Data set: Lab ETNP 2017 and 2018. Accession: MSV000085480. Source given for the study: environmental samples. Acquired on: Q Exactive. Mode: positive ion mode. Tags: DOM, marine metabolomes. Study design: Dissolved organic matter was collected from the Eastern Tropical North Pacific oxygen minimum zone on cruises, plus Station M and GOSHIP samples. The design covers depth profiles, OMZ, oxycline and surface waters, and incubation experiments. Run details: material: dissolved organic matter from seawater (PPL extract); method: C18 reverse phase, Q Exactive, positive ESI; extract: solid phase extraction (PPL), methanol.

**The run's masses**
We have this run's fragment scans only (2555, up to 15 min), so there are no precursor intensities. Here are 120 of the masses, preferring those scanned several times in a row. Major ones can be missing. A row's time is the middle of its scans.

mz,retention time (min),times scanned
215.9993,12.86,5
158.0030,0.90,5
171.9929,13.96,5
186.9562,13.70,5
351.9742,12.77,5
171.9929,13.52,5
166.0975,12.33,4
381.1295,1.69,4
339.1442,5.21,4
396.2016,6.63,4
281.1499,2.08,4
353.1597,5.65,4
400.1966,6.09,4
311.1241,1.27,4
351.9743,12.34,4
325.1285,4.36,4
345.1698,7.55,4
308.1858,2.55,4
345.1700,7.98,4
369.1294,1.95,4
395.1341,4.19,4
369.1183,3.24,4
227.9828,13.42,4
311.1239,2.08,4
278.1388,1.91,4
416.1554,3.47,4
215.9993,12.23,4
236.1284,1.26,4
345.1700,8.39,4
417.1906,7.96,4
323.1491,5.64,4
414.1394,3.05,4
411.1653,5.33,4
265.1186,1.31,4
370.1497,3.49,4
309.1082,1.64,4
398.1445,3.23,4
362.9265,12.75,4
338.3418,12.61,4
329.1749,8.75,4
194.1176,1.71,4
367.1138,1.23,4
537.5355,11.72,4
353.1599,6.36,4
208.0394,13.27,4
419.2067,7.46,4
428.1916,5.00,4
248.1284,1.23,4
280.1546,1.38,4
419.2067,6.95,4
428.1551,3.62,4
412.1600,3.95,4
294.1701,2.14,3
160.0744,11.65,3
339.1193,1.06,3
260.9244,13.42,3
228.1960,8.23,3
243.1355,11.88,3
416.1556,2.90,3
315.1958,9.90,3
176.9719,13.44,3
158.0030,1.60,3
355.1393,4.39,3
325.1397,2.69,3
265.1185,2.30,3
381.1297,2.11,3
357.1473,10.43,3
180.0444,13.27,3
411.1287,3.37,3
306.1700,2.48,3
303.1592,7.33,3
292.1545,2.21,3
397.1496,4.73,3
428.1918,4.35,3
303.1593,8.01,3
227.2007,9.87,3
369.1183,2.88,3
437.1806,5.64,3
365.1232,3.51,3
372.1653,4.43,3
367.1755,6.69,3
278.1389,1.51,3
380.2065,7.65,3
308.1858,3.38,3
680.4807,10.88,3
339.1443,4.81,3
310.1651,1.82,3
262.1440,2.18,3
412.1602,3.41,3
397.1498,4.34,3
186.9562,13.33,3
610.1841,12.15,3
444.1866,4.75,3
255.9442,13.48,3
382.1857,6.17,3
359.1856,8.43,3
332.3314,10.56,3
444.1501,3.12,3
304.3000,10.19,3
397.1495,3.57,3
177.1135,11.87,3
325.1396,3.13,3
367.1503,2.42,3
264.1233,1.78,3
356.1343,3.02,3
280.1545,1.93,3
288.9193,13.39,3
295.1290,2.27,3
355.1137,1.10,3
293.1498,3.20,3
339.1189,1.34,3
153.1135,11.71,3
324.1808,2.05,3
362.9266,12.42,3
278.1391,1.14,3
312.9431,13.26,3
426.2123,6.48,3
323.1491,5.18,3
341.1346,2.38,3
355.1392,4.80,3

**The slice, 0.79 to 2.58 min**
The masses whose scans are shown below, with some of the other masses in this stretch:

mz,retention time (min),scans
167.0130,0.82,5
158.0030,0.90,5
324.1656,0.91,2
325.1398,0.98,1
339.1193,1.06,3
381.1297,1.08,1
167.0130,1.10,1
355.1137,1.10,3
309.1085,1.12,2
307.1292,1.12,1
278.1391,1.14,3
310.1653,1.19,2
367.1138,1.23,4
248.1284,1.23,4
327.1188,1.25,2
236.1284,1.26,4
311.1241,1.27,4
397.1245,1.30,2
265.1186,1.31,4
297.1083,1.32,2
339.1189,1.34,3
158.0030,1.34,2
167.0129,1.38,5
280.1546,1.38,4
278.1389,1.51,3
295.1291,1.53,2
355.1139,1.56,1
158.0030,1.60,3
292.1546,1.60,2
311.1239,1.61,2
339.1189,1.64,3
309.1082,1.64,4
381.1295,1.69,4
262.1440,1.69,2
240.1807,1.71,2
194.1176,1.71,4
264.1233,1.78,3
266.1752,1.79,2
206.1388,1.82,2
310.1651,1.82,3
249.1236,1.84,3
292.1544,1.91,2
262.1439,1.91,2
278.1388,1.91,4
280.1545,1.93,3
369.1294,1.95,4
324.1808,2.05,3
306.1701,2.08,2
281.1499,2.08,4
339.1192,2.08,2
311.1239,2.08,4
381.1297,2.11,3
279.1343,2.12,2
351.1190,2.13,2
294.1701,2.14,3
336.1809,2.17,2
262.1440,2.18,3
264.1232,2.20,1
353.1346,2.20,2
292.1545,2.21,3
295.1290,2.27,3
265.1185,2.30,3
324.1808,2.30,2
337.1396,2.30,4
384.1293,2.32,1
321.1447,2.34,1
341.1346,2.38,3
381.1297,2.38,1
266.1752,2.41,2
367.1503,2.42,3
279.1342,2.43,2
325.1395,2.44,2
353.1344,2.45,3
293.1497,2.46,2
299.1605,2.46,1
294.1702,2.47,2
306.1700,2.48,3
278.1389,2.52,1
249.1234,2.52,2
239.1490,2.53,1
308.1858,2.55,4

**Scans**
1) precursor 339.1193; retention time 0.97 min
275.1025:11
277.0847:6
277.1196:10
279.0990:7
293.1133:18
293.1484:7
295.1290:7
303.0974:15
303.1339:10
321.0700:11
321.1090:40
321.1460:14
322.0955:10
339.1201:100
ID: Ion formula probably C15H19N2O7+.
Assigned peaks: 275.1025 = C14H15N2O4+ (loss of CH2O2 + H2O) | 277.1196 = C14H17N2O4+ (loss of CH2O3) | 293.1133 = C14H17N2O5+ (loss of CH2O2) | 295.1290 = C14H19N2O5+ (loss of CO2) | 303.0974 = C15H15N2O5+ (loss of 2 H2O) | 321.1090 = C15H17N2O6+ (loss of H2O) | 339.1201 = precursor

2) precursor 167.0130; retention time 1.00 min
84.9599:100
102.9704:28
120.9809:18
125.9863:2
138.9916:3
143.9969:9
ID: Likely inorganic or metal-containing ion.

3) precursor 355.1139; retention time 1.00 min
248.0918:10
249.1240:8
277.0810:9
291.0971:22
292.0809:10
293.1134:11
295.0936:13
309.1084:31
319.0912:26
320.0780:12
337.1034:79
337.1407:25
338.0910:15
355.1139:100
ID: Ion C15H19N2O8+, likely [M+H]+ of C15H18N2O8; structure open.
Assigned peaks: 248.0918 = C13H14NO4+ | 249.1240 = C13H17N2O3+ | 291.0971 = C14H15N2O5+ (loss of CH2O2 + H2O) | 293.1134 = C14H17N2O5+ (loss of CH2O3) | 295.0936 = C13H15N2O6+ (loss of C2H4O2) | 309.1084 = C14H17N2O6+ (loss of CH2O2) | 337.1034 = C15H17N2O7+ (loss of H2O) | 355.1139 = precursor

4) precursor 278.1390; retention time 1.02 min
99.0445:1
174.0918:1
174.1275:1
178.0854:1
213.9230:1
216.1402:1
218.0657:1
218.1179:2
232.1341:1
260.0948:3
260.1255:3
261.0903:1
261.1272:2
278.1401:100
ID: Ion formula probably C15H20NO4+.

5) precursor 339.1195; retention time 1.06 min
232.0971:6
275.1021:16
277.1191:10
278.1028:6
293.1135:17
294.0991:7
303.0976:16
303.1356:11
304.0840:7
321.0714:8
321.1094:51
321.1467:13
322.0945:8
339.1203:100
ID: Ion C15H19N2O7+, likely [M+H]+ of C15H18N2O7; structure open.
Assigned peaks: 232.0971 = C13H14NO3+ | 275.1021 = C14H15N2O4+ (loss of CH2O2 + H2O) | 277.1191 = C14H17N2O4+ (loss of CH2O3) | 278.1028 = C14H16NO5+ (loss of CH3NO2) | 293.1135 = C14H17N2O5+ (loss of CH2O2) | 303.0976 = C15H15N2O5+ (loss of 2 H2O) | 321.1094 = C15H17N2O6+ (loss of H2O) | 339.1203 = precursor

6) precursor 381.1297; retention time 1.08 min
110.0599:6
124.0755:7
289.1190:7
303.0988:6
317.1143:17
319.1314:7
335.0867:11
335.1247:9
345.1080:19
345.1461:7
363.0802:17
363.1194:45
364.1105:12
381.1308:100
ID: Ion formula probably C17H21N2O8+. A better scan would help confirm this.
Assigned peaks: 110.0599 = C6H8NO+ | 124.0755 = C7H10NO+ | 289.1190 = C15H17N2O4+ (loss of C2H4O4) | 303.0988 = C15H15N2O5+ (loss of C2H6O3) | 317.1143 = C16H17N2O5+ (loss of CH2O2 + H2O) | 335.0867 = C15H15N2O7+ (loss of C2H6O) | 335.1247 = C16H19N2O6+ (loss of CH2O2) | 345.1080 = C17H17N2O6+ (loss of 2 H2O) | 363.1194 = C17H19N2O7+ (loss of H2O) | 381.1308 = precursor

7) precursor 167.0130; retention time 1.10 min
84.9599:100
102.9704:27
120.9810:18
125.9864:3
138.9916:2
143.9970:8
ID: Likely inorganic or metal-containing ion.

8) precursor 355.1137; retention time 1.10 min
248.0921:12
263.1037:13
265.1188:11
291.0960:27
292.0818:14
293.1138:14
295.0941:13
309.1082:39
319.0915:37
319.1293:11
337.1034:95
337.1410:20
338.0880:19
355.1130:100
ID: Ion C15H19N2O8+, likely [M+H]+ of C15H18N2O8; structure open.
Assigned peaks: 248.0921 = C13H14NO4+ | 263.1037 = C13H15N2O4+ (loss of C2H4O4) | 265.1188 = C13H17N2O4+ (loss of C2H2O4) | 291.0960 = C11H17NO8+• | 292.0818 = C14H14NO6+ (loss of CH5NO2) | 293.1138 = C14H17N2O5+ (loss of CH2O3) | 309.1082 = C14H17N2O6+ (loss of CH2O2) | 337.1034 = C15H17N2O7+ (loss of H2O) | 338.0880 = C15H16NO8+ (loss of NH3) | 355.1130 = precursor

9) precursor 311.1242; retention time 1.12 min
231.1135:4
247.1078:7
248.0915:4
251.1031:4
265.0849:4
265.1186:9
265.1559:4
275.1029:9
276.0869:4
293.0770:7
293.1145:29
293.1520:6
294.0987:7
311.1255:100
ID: Ion C14H19N2O6+, likely [M+H]+ of C14H18N2O6; structure open.

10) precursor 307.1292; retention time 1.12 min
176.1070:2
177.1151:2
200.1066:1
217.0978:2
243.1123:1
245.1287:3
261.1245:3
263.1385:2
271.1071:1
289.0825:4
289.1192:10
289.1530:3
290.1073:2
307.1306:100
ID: Ion C15H19N2O5+, likely [M+H]+ of C15H18N2O5; structure open.
Assigned peaks: 176.1070 = C11H14NO+ | 177.1151 = C11H15NO+• | 200.1066 = C13H14NO+ | 217.0978 = C12H13N2O2+ (loss of C3H6O3) | 243.1123 = C14H15N2O2+ (loss of CH2O2 + H2O) | 245.1287 = C14H17N2O2+ (loss of CH2O3) | 261.1245 = C14H17N2O3+ (loss of CH2O2) | 263.1385 = C14H19N2O3+ (loss of CO2) | 271.1071 = C15H15N2O3+ (loss of 2 H2O) | 289.1192 = C15H17N2O4+ (loss of H2O) | 307.1306 = precursor

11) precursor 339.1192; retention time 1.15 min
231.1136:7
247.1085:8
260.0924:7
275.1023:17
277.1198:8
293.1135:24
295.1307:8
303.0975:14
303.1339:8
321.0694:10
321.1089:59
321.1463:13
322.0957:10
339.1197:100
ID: Ion C15H19N2O7+, likely [M+H]+ of C15H18N2O7; structure open.
Assigned peaks: 231.1136 = C13H15N2O2+ | 247.1085 = C13H15N2O3+ (loss of C2H4O4) | 260.0924 = C14H14NO4+ (loss of CH5NO3) | 275.1023 = C14H15N2O4+ (loss of CH2O2 + H2O) | 293.1135 = C14H17N2O5+ (loss of CH2O2) | 303.0975 = C15H15N2O5+ (loss of 2 H2O) | 321.1089 = C15H17N2O6+ (loss of H2O) | 339.1197 = precursor

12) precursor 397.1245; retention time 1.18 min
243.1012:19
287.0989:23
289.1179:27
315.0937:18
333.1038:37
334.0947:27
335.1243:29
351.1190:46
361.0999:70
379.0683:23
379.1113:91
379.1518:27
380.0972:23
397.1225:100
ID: Ion formula probably C17H21N2O9+. A better scan would help confirm this.

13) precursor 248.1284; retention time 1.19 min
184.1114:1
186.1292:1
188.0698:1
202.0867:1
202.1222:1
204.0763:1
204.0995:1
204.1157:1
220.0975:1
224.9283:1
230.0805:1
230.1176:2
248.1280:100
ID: Ion C14H18NO3+, likely [M+H]+ of C14H17NO3; structure open.
Assigned peaks: 184.1114 = C13H14N+ (loss of CH2O2 + H2O) | 202.0867 = C12H12NO2+ (loss of C2H6O) | 202.1222 = C13H16NO+ (loss of CH2O2) | 204.1157 = C13H16O2+• | 220.0975 = C12H14NO3+ (loss of C2H4) | 230.1176 = C14H16NO2+ (loss of H2O) | 248.1280 = precursor

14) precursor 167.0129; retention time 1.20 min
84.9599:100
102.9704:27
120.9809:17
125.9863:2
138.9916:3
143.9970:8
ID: Likely inorganic or metal-containing ion.

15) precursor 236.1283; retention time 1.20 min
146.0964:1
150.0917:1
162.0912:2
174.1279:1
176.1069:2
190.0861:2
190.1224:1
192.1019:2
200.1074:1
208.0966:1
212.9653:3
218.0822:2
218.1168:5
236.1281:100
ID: Ion C13H18NO3+, likely [M+H]+ of C13H17NO3; structure open.
Possible structures for C13H17NO3 [M+H]+ (probability): Virosine B, O=C1C=C2CC3C(O)CC2(O1)C1CCCCN31, p=16% | O=C1C=C2CC(O)C3CC2(O1)C1CCCCN31, p=4% | O=C1C=C2C(O)CC3CC2(O1)C1CCCCN31, p=3% | not listed, p=77%
Assigned peaks: 146.0964 = C10H12N+ (loss of C3H6O3) | 150.0917 = C9H12NO+ (loss of C4H6O2) | 162.0912 = C10H12NO+ (loss of C3H6O2) | 174.1279 = C12H16N+ (loss of CH2O3) | 176.1069 = C11H14NO+ (loss of C2H4O2) | 190.0861 = C11H12NO2+ (loss of C2H6O) | 190.1224 = C12H16NO+ (loss of CH2O2) | 192.1019 = C11H14NO2+ (loss of C2H4O) | 200.1074 = C13H14NO+ (loss of 2 H2O) | 208.0966 = C11H14NO3+ (loss of C2H4) | 218.1168 = C13H16NO2+ (loss of H2O) | 236.1281 = precursor

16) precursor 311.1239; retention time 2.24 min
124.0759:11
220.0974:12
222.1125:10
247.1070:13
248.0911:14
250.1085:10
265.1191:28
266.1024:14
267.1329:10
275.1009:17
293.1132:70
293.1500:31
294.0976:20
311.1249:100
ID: Ion C14H19N2O6+, likely [M+H]+ of C14H18N2O6; structure open.
Assigned peaks: 124.0759 = C7H10NO+ | 220.0974 = C12H14NO3+ (loss of C2H5NO3) | 222.1125 = C12H16NO3+ (loss of C2H3NO3) | 247.1070 = C13H15N2O3+ (loss of CH2O2 + H2O) | 248.0911 = C13H14NO4+ (loss of CH5NO2) | 250.1085 = C13H16NO4+ (loss of CH3NO2) | 265.1191 = C13H17N2O4+ (loss of CH2O2) | 266.1024 = C13H16NO5+ (loss of CH3NO) | 293.1132 = C14H17N2O5+ (loss of H2O) | 294.0976 = C14H16NO6+ (loss of NH3) | 311.1249 = precursor

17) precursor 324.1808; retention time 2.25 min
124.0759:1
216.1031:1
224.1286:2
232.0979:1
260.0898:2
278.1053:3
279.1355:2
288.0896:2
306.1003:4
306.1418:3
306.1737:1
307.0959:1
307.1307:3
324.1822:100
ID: Ion formula probably C17H26NO5+. A better scan would help confirm this.

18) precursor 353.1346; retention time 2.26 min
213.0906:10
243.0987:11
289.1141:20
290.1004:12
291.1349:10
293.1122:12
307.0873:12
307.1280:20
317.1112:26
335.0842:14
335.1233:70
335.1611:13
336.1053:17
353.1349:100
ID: Ion formula probably C16H21N2O7+.
Assigned peaks: 213.0906 = C14H13O2+ | 243.0987 = C10H15N2O5+ | 291.1349 = C15H19N2O4+ (loss of CH2O3) | 335.1233 = C16H19N2O6+ (loss of H2O) | 353.1349 = precursor

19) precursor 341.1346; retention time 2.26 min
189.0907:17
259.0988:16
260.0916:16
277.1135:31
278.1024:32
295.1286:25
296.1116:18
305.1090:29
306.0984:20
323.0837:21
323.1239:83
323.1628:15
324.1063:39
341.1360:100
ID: Ion C15H21N2O7+, likely [M+H]+ of C15H20N2O7; structure open.
Assigned peaks: 189.0907 = C12H13O2+ | 260.0916 = C14H14NO4+ | 278.1024 = C14H16NO5+ (loss of CH5NO2) | 295.1286 = C14H19N2O5+ (loss of CH2O2) | 306.0984 = C15H16NO6+ (loss of H2O + NH3) | 323.1239 = C15H19N2O6+ (loss of H2O) | 341.1360 = precursor

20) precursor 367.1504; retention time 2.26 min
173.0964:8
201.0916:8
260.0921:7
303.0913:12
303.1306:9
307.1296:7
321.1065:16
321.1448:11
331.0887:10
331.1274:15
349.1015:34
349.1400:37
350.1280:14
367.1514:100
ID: Ion formula probably C17H23N2O7+. A better scan would help confirm this.
Assigned peaks: 173.0964 = C12H13O+ | 201.0916 = C13H13O2+ | 260.0921 = C14H14NO4+ | 303.1306 = C13H21NO7+• | 307.1296 = C15H19N2O5+ (loss of C2H4O2) | 321.1448 = C16H21N2O5+ (loss of CH2O2) | 349.1400 = C17H21N2O6+ (loss of H2O) | 367.1514 = precursor

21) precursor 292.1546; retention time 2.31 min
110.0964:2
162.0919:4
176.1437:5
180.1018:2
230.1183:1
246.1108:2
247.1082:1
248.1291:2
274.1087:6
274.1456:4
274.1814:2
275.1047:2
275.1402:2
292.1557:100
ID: Ion C16H22NO4+, likely [M+H]+ of C16H21NO4; structure open.
Assigned peaks: 110.0964 = C7H12N+ | 162.0919 = C10H12NO+ | 176.1437 = C12H18N+ | 180.1018 = C10H14NO2+ | 230.1183 = C14H16NO2+ (loss of C2H6O2) | 248.1291 = C14H18NO3+ (loss of C2H4O) | 292.1557 = precursor

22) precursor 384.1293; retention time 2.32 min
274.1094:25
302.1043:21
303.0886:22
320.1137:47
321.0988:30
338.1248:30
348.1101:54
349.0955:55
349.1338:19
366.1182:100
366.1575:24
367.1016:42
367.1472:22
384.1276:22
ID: Composition C17H22NO9+; not identified further.
Assigned peaks: 320.1137 = C16H18NO6+ (loss of CH2O2 + H2O) | 338.1248 = C16H20NO7+ (loss of CH2O2) | 366.1182 = C17H20NO8+ (loss of H2O) | 367.1016 = C17H19O9+ (loss of NH3) | 384.1276 = precursor

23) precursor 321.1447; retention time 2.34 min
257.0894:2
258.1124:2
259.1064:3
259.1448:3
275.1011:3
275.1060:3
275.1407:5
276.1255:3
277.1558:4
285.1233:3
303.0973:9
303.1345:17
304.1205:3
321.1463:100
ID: Composition C16H21N2O5+; not identified further. A better scan would help confirm this.
Assigned peaks: 258.1124 = C15H16NO3+ (loss of CH5NO2) | 259.1448 = C15H19N2O2+ (loss of CH2O3) | 277.1558 = C15H21N2O3+ (loss of CO2) | 285.1233 = C16H17N2O3+ (loss of 2 H2O) | 303.1345 = C16H19N2O4+ (loss of H2O) | 321.1463 = precursor

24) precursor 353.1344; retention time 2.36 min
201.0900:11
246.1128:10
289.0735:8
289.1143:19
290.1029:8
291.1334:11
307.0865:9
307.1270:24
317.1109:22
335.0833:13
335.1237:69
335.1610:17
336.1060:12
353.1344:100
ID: Composition C16H21N2O7+; not identified further. A better scan would help confirm this.

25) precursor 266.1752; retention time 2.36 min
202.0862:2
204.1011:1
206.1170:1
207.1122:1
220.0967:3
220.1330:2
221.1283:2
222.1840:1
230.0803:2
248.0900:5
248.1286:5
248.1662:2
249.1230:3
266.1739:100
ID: Composition C15H24NO3+; not identified further.

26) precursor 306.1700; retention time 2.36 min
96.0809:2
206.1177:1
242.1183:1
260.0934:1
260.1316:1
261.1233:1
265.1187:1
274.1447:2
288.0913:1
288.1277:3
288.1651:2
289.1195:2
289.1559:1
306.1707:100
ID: Ion formula probably C17H24NO4+.
Assigned peaks: 96.0809 = C6H10N+ | 206.1177 = C12H16NO2+ | 242.1183 = C15H16NO2+ | 274.1447 = C16H20NO3+ (loss of CH4O) | 306.1707 = precursor

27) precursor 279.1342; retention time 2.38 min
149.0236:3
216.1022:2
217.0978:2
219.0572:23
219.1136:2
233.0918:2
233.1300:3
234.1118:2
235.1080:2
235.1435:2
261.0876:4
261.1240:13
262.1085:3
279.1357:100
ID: Composition C14H19N2O4+; not identified further. A better scan would help confirm this.

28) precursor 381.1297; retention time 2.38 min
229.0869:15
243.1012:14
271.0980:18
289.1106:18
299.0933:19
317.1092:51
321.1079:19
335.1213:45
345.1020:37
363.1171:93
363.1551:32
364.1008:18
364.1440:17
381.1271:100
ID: Neutral losses: C2H4O2 to 321.1079. No formula scored well. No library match.

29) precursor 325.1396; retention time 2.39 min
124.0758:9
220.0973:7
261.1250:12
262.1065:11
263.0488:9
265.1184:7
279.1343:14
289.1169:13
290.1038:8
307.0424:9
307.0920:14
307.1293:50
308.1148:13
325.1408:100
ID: Ion C15H21N2O6+, likely [M+H]+ of C15H20N2O6; structure open.
Assigned peaks: 124.0758 = C7H10NO+ | 220.0973 = C12H14NO3+ | 265.1184 = C13H17N2O4+ (loss of C2H4O2) | 279.1343 = C14H19N2O4+ (loss of CH2O2) | 307.1293 = C15H19N2O5+ (loss of H2O) | 325.1408 = precursor

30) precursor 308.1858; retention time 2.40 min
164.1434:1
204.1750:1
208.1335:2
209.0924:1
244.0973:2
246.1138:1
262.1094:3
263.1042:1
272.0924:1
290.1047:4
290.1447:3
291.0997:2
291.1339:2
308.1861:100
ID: Ion formula probably C17H26NO4+. A better scan would help confirm this.

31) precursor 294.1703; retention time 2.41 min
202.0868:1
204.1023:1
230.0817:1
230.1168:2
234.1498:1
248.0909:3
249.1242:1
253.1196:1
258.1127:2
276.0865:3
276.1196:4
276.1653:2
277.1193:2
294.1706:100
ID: Ion formula probably C16H24NO4+.

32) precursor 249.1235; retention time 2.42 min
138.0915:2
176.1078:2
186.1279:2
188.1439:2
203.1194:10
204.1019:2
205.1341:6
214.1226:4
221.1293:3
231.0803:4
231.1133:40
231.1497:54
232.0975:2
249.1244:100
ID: Ion formula probably C13H17N2O3+.

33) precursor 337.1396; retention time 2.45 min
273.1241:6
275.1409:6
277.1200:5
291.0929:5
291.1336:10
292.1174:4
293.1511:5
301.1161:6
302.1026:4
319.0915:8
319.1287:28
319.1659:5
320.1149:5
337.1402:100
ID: Ion C16H21N2O6+, likely [M+H]+ of C16H20N2O6; structure open.
Assigned peaks: 273.1241 = C15H17N2O3+ (loss of CH2O2 + H2O) | 291.1336 = C15H19N2O4+ (loss of CH2O2) | 292.1174 = C15H18NO5+ (loss of CH3NO) | 302.1026 = C16H16NO5+ (loss of H2O + NH3) | 319.1287 = C16H19N2O5+ (loss of H2O) | 337.1402 = precursor

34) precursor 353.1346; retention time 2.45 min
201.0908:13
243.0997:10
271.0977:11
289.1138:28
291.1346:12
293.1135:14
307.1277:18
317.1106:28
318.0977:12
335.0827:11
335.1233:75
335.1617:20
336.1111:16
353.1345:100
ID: Ion formula probably C16H21N2O7+.
Assigned peaks: 201.0908 = C13H13O2+ | 291.1346 = C15H19N2O4+ (loss of CH2O3) | 293.1135 = C14H17N2O5+ (loss of C2H4O2) | 318.0977 = C16H16NO6+ (loss of H2O + NH3) | 335.1233 = C16H19N2O6+ (loss of H2O) | 353.1345 = precursor

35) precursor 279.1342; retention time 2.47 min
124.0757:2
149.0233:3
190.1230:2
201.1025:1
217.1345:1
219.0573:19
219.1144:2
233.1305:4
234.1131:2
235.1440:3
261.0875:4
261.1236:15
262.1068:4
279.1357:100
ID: Composition C14H19N2O4+; not identified further. A better scan would help confirm this.

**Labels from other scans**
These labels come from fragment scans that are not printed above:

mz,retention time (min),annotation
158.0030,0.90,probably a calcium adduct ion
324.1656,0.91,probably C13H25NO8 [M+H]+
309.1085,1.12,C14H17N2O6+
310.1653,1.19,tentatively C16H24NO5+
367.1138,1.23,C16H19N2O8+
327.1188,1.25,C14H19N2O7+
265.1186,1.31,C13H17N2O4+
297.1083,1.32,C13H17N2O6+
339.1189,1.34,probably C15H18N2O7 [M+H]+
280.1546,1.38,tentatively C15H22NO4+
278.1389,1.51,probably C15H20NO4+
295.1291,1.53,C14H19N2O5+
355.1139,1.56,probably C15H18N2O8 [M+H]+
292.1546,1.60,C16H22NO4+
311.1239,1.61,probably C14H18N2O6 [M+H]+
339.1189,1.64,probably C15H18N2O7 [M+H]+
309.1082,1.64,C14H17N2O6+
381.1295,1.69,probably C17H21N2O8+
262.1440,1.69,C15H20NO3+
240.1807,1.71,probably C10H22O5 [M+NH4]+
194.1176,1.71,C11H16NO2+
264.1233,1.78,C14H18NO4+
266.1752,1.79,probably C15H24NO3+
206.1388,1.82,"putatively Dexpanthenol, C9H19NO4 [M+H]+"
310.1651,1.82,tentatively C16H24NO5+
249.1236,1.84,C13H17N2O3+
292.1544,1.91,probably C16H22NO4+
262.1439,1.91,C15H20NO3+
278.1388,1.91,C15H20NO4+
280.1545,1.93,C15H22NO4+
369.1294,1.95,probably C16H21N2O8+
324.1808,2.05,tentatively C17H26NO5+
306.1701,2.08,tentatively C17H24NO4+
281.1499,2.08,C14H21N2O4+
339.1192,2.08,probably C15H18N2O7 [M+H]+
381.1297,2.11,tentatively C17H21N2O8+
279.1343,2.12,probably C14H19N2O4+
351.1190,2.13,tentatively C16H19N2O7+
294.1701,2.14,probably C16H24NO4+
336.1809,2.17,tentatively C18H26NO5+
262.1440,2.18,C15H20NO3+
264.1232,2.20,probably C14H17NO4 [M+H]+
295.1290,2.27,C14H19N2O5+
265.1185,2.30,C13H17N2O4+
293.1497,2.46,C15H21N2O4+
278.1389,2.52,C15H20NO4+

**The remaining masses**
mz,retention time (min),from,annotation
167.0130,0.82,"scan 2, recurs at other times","probably an inorganic or metal-containing ion (perhaps background, or a peak's tail)"
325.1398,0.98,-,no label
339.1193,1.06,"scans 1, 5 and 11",probably C15H18N2O7 [M+H]+
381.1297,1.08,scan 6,tentatively C17H21N2O8+
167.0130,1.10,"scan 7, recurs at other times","probably an inorganic or metal-containing ion (perhaps background, or a peak's tail)"
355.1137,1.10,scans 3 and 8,probably C15H18N2O8 [M+H]+
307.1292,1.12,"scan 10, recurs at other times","probably C15H18N2O5 [M+H]+ (perhaps background, or a peak's tail)"
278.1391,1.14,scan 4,tentatively C15H20NO4+
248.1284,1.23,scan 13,probably C14H17NO3 [M+H]+
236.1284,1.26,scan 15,probably C13H17NO3 [M+H]+
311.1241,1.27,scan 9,probably C14H18N2O6 [M+H]+
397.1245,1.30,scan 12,tentatively C17H21N2O9+
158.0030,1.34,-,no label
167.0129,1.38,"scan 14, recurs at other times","probably an inorganic or metal-containing ion (perhaps background, or a peak's tail)"
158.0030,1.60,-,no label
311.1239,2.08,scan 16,probably C14H18N2O6 [M+H]+
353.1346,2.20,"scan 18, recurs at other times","tentatively C16H21N2O7+ (perhaps background, or a peak's tail)"
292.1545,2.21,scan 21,probably C16H21NO4 [M+H]+
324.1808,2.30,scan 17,tentatively C17H26NO5+
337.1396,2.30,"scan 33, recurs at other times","probably C16H20N2O6 [M+H]+ (perhaps background, or a peak's tail)"
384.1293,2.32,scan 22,C17H22NO9+
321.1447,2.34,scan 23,probably C16H21N2O5+
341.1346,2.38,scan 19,probably C15H20N2O7 [M+H]+
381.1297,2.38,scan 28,no label
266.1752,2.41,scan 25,probably C15H24NO3+
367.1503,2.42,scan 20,tentatively C17H23N2O7+
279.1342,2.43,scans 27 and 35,probably C14H19N2O4+
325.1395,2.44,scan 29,probably C15H20N2O6 [M+H]+
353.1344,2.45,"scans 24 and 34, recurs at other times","probably C16H21N2O7+ (perhaps background, or a peak's tail)"
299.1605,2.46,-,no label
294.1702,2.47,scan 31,tentatively C16H24NO4+
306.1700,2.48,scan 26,tentatively C17H24NO4+
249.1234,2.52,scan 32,tentatively C13H17N2O3+
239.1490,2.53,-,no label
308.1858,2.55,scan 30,tentatively C17H26NO4+